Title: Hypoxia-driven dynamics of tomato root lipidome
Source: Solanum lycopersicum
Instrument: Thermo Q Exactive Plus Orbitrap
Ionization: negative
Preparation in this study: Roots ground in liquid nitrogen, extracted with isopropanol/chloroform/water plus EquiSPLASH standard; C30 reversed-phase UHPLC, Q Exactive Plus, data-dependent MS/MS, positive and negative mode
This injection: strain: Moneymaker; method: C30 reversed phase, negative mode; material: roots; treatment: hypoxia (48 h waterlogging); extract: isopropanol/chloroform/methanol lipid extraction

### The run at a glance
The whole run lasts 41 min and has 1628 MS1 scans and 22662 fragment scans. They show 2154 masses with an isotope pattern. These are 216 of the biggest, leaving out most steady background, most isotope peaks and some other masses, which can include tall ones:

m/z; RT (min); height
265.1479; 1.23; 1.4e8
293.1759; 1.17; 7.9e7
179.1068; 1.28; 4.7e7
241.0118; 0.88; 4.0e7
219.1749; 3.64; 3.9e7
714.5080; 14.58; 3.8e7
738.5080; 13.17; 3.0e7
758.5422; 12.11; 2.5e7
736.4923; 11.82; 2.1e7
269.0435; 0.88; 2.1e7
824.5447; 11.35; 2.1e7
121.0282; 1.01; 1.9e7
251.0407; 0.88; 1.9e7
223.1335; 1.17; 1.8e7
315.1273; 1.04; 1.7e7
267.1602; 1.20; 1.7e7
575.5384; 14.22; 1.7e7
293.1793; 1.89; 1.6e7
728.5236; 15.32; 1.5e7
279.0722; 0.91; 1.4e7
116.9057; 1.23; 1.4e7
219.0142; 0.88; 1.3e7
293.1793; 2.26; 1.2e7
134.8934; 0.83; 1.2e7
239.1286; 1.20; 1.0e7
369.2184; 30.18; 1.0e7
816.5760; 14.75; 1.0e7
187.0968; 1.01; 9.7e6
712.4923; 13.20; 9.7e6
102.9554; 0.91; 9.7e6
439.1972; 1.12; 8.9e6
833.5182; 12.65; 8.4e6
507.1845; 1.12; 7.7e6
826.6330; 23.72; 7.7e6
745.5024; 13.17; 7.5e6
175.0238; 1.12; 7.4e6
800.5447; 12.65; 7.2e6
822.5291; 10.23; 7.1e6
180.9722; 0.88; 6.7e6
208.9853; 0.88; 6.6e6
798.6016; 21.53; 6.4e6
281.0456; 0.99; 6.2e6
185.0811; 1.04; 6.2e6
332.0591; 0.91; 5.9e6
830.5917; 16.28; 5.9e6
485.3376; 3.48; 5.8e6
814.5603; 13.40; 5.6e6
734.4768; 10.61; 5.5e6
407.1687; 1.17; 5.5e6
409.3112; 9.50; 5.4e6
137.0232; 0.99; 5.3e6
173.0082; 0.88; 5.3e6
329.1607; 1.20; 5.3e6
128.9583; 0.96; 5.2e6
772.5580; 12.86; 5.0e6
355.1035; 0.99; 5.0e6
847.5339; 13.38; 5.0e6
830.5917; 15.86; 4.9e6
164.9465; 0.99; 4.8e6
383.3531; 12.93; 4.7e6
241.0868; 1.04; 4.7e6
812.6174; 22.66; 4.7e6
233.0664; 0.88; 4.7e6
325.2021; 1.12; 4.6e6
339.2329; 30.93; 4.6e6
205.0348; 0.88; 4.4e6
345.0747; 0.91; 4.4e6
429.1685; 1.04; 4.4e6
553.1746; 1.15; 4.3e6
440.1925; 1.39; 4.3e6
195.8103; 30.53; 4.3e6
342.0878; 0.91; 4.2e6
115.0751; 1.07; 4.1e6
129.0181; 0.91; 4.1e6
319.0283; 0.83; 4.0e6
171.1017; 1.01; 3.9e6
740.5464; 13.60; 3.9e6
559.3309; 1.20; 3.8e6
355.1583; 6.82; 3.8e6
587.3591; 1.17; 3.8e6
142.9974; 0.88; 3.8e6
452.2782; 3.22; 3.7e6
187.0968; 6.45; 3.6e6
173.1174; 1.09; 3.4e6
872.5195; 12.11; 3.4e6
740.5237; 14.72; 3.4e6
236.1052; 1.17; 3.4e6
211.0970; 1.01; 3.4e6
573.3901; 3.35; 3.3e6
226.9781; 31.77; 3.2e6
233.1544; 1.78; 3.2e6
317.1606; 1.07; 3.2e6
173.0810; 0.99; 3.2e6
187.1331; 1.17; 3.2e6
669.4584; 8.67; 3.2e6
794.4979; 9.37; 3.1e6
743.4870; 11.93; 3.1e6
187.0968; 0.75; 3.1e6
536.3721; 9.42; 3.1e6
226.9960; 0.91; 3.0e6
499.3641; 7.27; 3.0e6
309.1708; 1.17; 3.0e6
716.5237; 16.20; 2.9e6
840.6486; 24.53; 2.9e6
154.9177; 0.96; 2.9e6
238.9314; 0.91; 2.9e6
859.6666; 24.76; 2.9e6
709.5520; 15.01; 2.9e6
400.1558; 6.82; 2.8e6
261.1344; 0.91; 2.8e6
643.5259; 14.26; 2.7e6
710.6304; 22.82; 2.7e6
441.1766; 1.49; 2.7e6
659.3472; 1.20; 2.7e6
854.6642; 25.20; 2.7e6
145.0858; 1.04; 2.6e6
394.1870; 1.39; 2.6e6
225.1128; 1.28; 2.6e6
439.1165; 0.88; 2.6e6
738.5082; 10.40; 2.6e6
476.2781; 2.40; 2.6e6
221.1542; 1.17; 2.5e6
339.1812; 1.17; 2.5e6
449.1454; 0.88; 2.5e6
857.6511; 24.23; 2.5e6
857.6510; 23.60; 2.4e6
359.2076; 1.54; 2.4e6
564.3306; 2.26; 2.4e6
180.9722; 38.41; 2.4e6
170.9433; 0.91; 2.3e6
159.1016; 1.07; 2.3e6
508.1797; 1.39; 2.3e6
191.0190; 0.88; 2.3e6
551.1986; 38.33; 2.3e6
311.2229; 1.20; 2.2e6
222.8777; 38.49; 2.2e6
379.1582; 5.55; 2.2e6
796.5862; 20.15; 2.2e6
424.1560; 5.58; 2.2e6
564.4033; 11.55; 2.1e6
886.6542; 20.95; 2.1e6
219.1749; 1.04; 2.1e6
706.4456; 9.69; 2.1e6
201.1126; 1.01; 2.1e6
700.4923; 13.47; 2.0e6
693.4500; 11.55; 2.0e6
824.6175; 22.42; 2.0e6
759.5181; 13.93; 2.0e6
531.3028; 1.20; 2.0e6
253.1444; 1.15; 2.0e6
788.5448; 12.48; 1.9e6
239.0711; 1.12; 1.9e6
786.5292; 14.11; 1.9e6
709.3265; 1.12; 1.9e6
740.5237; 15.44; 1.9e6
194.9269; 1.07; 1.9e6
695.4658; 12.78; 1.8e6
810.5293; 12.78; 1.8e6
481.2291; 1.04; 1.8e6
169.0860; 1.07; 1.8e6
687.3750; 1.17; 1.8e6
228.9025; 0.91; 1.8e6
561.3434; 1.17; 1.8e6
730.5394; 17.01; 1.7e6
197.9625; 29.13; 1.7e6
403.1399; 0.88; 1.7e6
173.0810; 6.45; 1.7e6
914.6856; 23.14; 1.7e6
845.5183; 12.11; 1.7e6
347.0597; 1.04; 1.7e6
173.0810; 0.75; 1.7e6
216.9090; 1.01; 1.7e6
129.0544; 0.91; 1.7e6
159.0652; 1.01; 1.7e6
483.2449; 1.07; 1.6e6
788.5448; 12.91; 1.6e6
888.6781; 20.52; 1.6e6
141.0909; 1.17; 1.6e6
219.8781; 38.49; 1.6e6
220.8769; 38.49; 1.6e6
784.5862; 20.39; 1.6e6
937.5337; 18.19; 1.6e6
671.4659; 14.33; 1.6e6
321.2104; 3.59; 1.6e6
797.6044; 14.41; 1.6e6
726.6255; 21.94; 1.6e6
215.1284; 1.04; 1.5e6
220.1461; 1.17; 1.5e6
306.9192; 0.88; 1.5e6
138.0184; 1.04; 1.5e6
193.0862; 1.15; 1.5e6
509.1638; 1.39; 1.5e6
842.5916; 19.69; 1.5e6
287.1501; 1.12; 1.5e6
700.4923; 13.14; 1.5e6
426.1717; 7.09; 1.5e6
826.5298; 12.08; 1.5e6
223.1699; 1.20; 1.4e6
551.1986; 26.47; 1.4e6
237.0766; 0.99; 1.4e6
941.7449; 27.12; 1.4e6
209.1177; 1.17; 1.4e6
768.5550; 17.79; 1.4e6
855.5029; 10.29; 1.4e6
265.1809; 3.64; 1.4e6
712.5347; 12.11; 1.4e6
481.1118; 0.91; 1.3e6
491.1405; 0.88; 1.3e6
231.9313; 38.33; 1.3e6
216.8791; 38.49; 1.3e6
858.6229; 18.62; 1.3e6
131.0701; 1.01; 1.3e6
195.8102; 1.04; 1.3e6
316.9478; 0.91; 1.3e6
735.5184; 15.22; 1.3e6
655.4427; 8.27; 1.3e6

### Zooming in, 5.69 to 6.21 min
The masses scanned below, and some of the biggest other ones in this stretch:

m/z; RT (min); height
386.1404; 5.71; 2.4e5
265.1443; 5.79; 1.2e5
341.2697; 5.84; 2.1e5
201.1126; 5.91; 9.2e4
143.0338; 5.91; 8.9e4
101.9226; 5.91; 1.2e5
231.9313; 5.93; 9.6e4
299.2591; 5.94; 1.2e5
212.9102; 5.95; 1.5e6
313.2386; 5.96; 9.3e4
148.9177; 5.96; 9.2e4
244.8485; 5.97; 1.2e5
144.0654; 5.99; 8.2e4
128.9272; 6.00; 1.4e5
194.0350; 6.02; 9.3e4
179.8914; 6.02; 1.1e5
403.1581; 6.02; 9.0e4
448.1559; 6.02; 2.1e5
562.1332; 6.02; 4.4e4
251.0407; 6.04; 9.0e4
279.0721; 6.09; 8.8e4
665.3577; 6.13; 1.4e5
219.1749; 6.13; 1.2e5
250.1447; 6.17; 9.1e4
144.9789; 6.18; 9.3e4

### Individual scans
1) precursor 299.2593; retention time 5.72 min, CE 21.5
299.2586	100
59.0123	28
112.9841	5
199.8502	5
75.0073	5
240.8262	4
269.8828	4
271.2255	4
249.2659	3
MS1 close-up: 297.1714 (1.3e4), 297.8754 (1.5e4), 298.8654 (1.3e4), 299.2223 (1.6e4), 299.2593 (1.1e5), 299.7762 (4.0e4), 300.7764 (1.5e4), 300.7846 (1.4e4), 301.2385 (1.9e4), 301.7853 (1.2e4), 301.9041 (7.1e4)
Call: Ion C18H35O3-, likely [M-H]- of C18H36O3; structure open.

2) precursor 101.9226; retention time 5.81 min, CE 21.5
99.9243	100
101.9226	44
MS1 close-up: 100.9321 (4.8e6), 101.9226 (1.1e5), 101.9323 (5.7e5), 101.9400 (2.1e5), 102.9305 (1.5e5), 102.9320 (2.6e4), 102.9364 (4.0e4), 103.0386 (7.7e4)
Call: Reads as inorganic or metal-containing ion. This scan alone may not settle the call. The spectrum may be mixed.

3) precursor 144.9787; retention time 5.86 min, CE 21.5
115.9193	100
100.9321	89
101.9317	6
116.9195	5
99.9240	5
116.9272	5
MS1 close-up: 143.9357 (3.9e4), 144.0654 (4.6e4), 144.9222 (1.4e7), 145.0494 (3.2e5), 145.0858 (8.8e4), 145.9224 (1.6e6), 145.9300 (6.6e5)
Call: Reads as inorganic or metal-containing ion. The spectrum may be mixed.

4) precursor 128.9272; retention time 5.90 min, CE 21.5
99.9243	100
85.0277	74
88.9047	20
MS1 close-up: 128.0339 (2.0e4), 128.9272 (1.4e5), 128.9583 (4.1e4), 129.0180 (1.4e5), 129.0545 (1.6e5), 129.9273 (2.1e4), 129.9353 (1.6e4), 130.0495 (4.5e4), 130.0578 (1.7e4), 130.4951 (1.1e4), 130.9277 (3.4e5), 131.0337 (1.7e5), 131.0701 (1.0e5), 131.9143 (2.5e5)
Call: Reads as inorganic or metal-containing ion. This scan alone may not settle the call. The spectrum may be mixed.

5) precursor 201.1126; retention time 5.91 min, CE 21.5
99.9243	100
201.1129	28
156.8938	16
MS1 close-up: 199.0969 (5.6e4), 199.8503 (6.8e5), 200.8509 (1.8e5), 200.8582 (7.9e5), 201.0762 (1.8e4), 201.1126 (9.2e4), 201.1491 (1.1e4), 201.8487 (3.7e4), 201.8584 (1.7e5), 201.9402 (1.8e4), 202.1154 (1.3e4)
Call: Reads as inorganic or metal-containing ion. The spectrum may be mixed.

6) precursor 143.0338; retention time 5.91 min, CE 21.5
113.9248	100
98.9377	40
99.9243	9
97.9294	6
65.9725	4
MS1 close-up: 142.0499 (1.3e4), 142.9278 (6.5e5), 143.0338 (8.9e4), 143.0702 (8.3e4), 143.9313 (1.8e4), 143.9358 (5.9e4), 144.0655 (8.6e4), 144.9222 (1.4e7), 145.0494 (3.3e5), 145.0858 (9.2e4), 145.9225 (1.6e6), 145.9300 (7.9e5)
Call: Reads as inorganic or metal-containing ion. The spectrum may be mixed.

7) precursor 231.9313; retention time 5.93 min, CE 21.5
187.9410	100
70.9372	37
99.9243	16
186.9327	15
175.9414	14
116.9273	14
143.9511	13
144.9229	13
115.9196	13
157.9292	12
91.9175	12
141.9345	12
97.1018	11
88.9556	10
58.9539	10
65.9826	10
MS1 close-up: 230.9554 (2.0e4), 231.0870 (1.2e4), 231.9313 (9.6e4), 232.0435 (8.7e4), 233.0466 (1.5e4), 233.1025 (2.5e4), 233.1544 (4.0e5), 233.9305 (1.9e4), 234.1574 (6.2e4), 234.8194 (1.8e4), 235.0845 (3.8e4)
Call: Reads as inorganic or metal-containing ion.

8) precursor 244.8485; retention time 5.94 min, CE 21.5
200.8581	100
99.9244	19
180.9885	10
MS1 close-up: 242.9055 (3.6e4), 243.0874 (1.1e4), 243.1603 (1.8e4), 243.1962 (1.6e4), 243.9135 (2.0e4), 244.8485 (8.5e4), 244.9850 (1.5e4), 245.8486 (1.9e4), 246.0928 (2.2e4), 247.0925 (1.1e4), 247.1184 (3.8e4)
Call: Reads as inorganic or metal-containing ion. This scan alone may not settle the call.

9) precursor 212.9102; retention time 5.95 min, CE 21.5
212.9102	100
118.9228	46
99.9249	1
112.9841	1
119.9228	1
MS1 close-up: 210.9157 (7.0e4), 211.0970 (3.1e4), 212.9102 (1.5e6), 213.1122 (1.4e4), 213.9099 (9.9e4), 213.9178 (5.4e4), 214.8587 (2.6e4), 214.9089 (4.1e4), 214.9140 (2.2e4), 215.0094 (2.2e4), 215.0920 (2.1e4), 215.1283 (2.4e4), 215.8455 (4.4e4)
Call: Reads as inorganic or metal-containing ion.

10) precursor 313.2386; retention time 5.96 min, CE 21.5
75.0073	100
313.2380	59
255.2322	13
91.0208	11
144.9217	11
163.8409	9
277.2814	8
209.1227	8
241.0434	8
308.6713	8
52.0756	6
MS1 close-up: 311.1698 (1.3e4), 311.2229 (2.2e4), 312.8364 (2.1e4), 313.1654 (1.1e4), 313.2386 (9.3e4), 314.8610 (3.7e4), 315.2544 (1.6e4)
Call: Ion C18H33O4-, likely [M-H]- of C18H34O4; structure open. Much of the strong signal is not assigned to this ion.

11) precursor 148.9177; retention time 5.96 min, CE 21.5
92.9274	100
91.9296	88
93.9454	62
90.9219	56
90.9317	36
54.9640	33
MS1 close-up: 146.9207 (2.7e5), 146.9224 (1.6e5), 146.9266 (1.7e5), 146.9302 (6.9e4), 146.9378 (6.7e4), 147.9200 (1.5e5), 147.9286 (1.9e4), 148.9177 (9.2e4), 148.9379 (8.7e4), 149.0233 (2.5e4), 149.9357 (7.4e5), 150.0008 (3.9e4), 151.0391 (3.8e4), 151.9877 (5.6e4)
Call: Reads as inorganic or metal-containing ion. The spectrum may be mixed.

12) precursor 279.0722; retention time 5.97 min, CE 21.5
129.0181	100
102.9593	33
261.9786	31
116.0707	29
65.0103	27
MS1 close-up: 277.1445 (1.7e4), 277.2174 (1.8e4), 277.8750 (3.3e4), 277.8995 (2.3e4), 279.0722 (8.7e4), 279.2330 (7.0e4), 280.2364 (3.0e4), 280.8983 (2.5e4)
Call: Ion formula C10H15O9-; adduct and structure open. This scan alone may not settle the call.

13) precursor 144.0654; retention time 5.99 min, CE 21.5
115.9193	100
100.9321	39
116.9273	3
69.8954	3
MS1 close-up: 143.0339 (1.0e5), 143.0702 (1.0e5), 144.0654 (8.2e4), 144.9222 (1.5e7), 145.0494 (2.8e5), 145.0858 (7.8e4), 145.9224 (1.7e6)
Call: Reads as inorganic or metal-containing ion.

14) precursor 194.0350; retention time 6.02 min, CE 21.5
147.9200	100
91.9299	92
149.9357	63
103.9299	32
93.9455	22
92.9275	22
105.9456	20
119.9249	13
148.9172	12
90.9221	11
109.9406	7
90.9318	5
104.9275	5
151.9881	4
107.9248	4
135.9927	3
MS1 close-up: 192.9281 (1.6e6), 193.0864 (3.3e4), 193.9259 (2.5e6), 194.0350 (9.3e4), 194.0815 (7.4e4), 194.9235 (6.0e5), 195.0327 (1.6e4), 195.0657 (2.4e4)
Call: Reads as inorganic or metal-containing ion. The spectrum may be mixed.

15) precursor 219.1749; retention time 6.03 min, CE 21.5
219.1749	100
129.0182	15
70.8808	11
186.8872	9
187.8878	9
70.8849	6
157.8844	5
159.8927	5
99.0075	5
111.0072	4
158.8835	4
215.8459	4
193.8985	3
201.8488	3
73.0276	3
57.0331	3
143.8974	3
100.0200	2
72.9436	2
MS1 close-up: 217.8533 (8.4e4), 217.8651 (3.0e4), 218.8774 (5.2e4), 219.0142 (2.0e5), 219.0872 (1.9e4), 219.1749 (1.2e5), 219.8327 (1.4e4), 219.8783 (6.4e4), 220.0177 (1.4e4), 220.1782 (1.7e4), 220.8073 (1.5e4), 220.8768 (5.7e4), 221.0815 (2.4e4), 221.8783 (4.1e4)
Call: Reads as inorganic or metal-containing ion. This scan alone may not settle the call. The spectrum may be mixed.

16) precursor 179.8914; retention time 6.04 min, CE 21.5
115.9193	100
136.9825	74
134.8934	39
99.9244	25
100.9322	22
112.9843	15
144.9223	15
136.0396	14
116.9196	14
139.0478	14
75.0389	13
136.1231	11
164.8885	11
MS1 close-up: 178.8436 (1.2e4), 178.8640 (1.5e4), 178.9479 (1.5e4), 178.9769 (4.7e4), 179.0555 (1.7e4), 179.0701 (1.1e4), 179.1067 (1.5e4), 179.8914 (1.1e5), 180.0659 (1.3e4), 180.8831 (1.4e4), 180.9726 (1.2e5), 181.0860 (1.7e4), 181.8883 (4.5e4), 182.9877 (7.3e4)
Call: Reads as inorganic or metal-containing ion.

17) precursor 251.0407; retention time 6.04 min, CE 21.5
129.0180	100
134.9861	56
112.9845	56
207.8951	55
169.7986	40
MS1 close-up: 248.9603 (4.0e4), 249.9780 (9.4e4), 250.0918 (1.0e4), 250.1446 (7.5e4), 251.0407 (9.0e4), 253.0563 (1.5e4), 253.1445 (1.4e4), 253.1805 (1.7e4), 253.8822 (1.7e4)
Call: Tentative composition C8H11O9-.

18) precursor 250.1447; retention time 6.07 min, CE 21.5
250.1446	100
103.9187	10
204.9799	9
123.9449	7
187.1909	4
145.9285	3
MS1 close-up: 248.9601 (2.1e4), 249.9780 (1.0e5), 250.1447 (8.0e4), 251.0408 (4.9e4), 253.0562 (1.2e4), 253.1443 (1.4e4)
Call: Reads as inorganic or metal-containing ion. This scan alone may not settle the call. The spectrum may be mixed.

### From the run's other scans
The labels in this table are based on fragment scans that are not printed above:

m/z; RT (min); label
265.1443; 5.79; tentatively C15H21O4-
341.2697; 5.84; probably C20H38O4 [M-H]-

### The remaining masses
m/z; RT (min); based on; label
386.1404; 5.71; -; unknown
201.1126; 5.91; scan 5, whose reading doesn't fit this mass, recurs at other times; unknown (perhaps background, or a peak's tail)
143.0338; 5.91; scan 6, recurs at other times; probably an inorganic or metal-containing ion (perhaps background, or a peak's tail)
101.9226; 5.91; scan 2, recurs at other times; probably an inorganic or metal-containing ion (perhaps background, or a peak's tail)
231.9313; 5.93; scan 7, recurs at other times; probably an inorganic or metal-containing ion (perhaps background, or a peak's tail)
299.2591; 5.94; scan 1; probably C18H36O3 [M-H]-
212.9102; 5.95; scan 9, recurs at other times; probably an inorganic or metal-containing ion (perhaps background, or a peak's tail)
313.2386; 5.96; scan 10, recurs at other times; probably C18H34O4 [M-H]- (the spectrum may be mixed) (perhaps background, or a peak's tail)
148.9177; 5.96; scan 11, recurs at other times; probably an inorganic or metal-containing ion (perhaps background, or a peak's tail)
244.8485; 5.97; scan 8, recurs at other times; probably an inorganic or metal-containing ion (perhaps background, or a peak's tail)
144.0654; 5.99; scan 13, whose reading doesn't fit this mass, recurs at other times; unknown (perhaps background, or a peak's tail)
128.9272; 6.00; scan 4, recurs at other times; probably an inorganic or metal-containing ion (perhaps background, or a peak's tail)
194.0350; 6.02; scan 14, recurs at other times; probably an inorganic or metal-containing ion (perhaps background, or a peak's tail)
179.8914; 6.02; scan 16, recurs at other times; probably an inorganic or metal-containing ion (perhaps background, or a peak's tail)
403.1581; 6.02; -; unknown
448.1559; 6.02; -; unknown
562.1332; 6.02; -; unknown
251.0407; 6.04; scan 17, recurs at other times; tentatively C8H11O9- (perhaps background, or a peak's tail)
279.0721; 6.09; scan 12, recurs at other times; probably C10H15O9- (perhaps background, or a peak's tail)
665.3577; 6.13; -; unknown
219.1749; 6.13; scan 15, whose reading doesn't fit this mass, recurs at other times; unknown (perhaps background, or a peak's tail)
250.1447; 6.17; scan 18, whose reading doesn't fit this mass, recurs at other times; unknown (perhaps background, or a peak's tail)
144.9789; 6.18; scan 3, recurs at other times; probably an inorganic or metal-containing ion (perhaps background, or a peak's tail)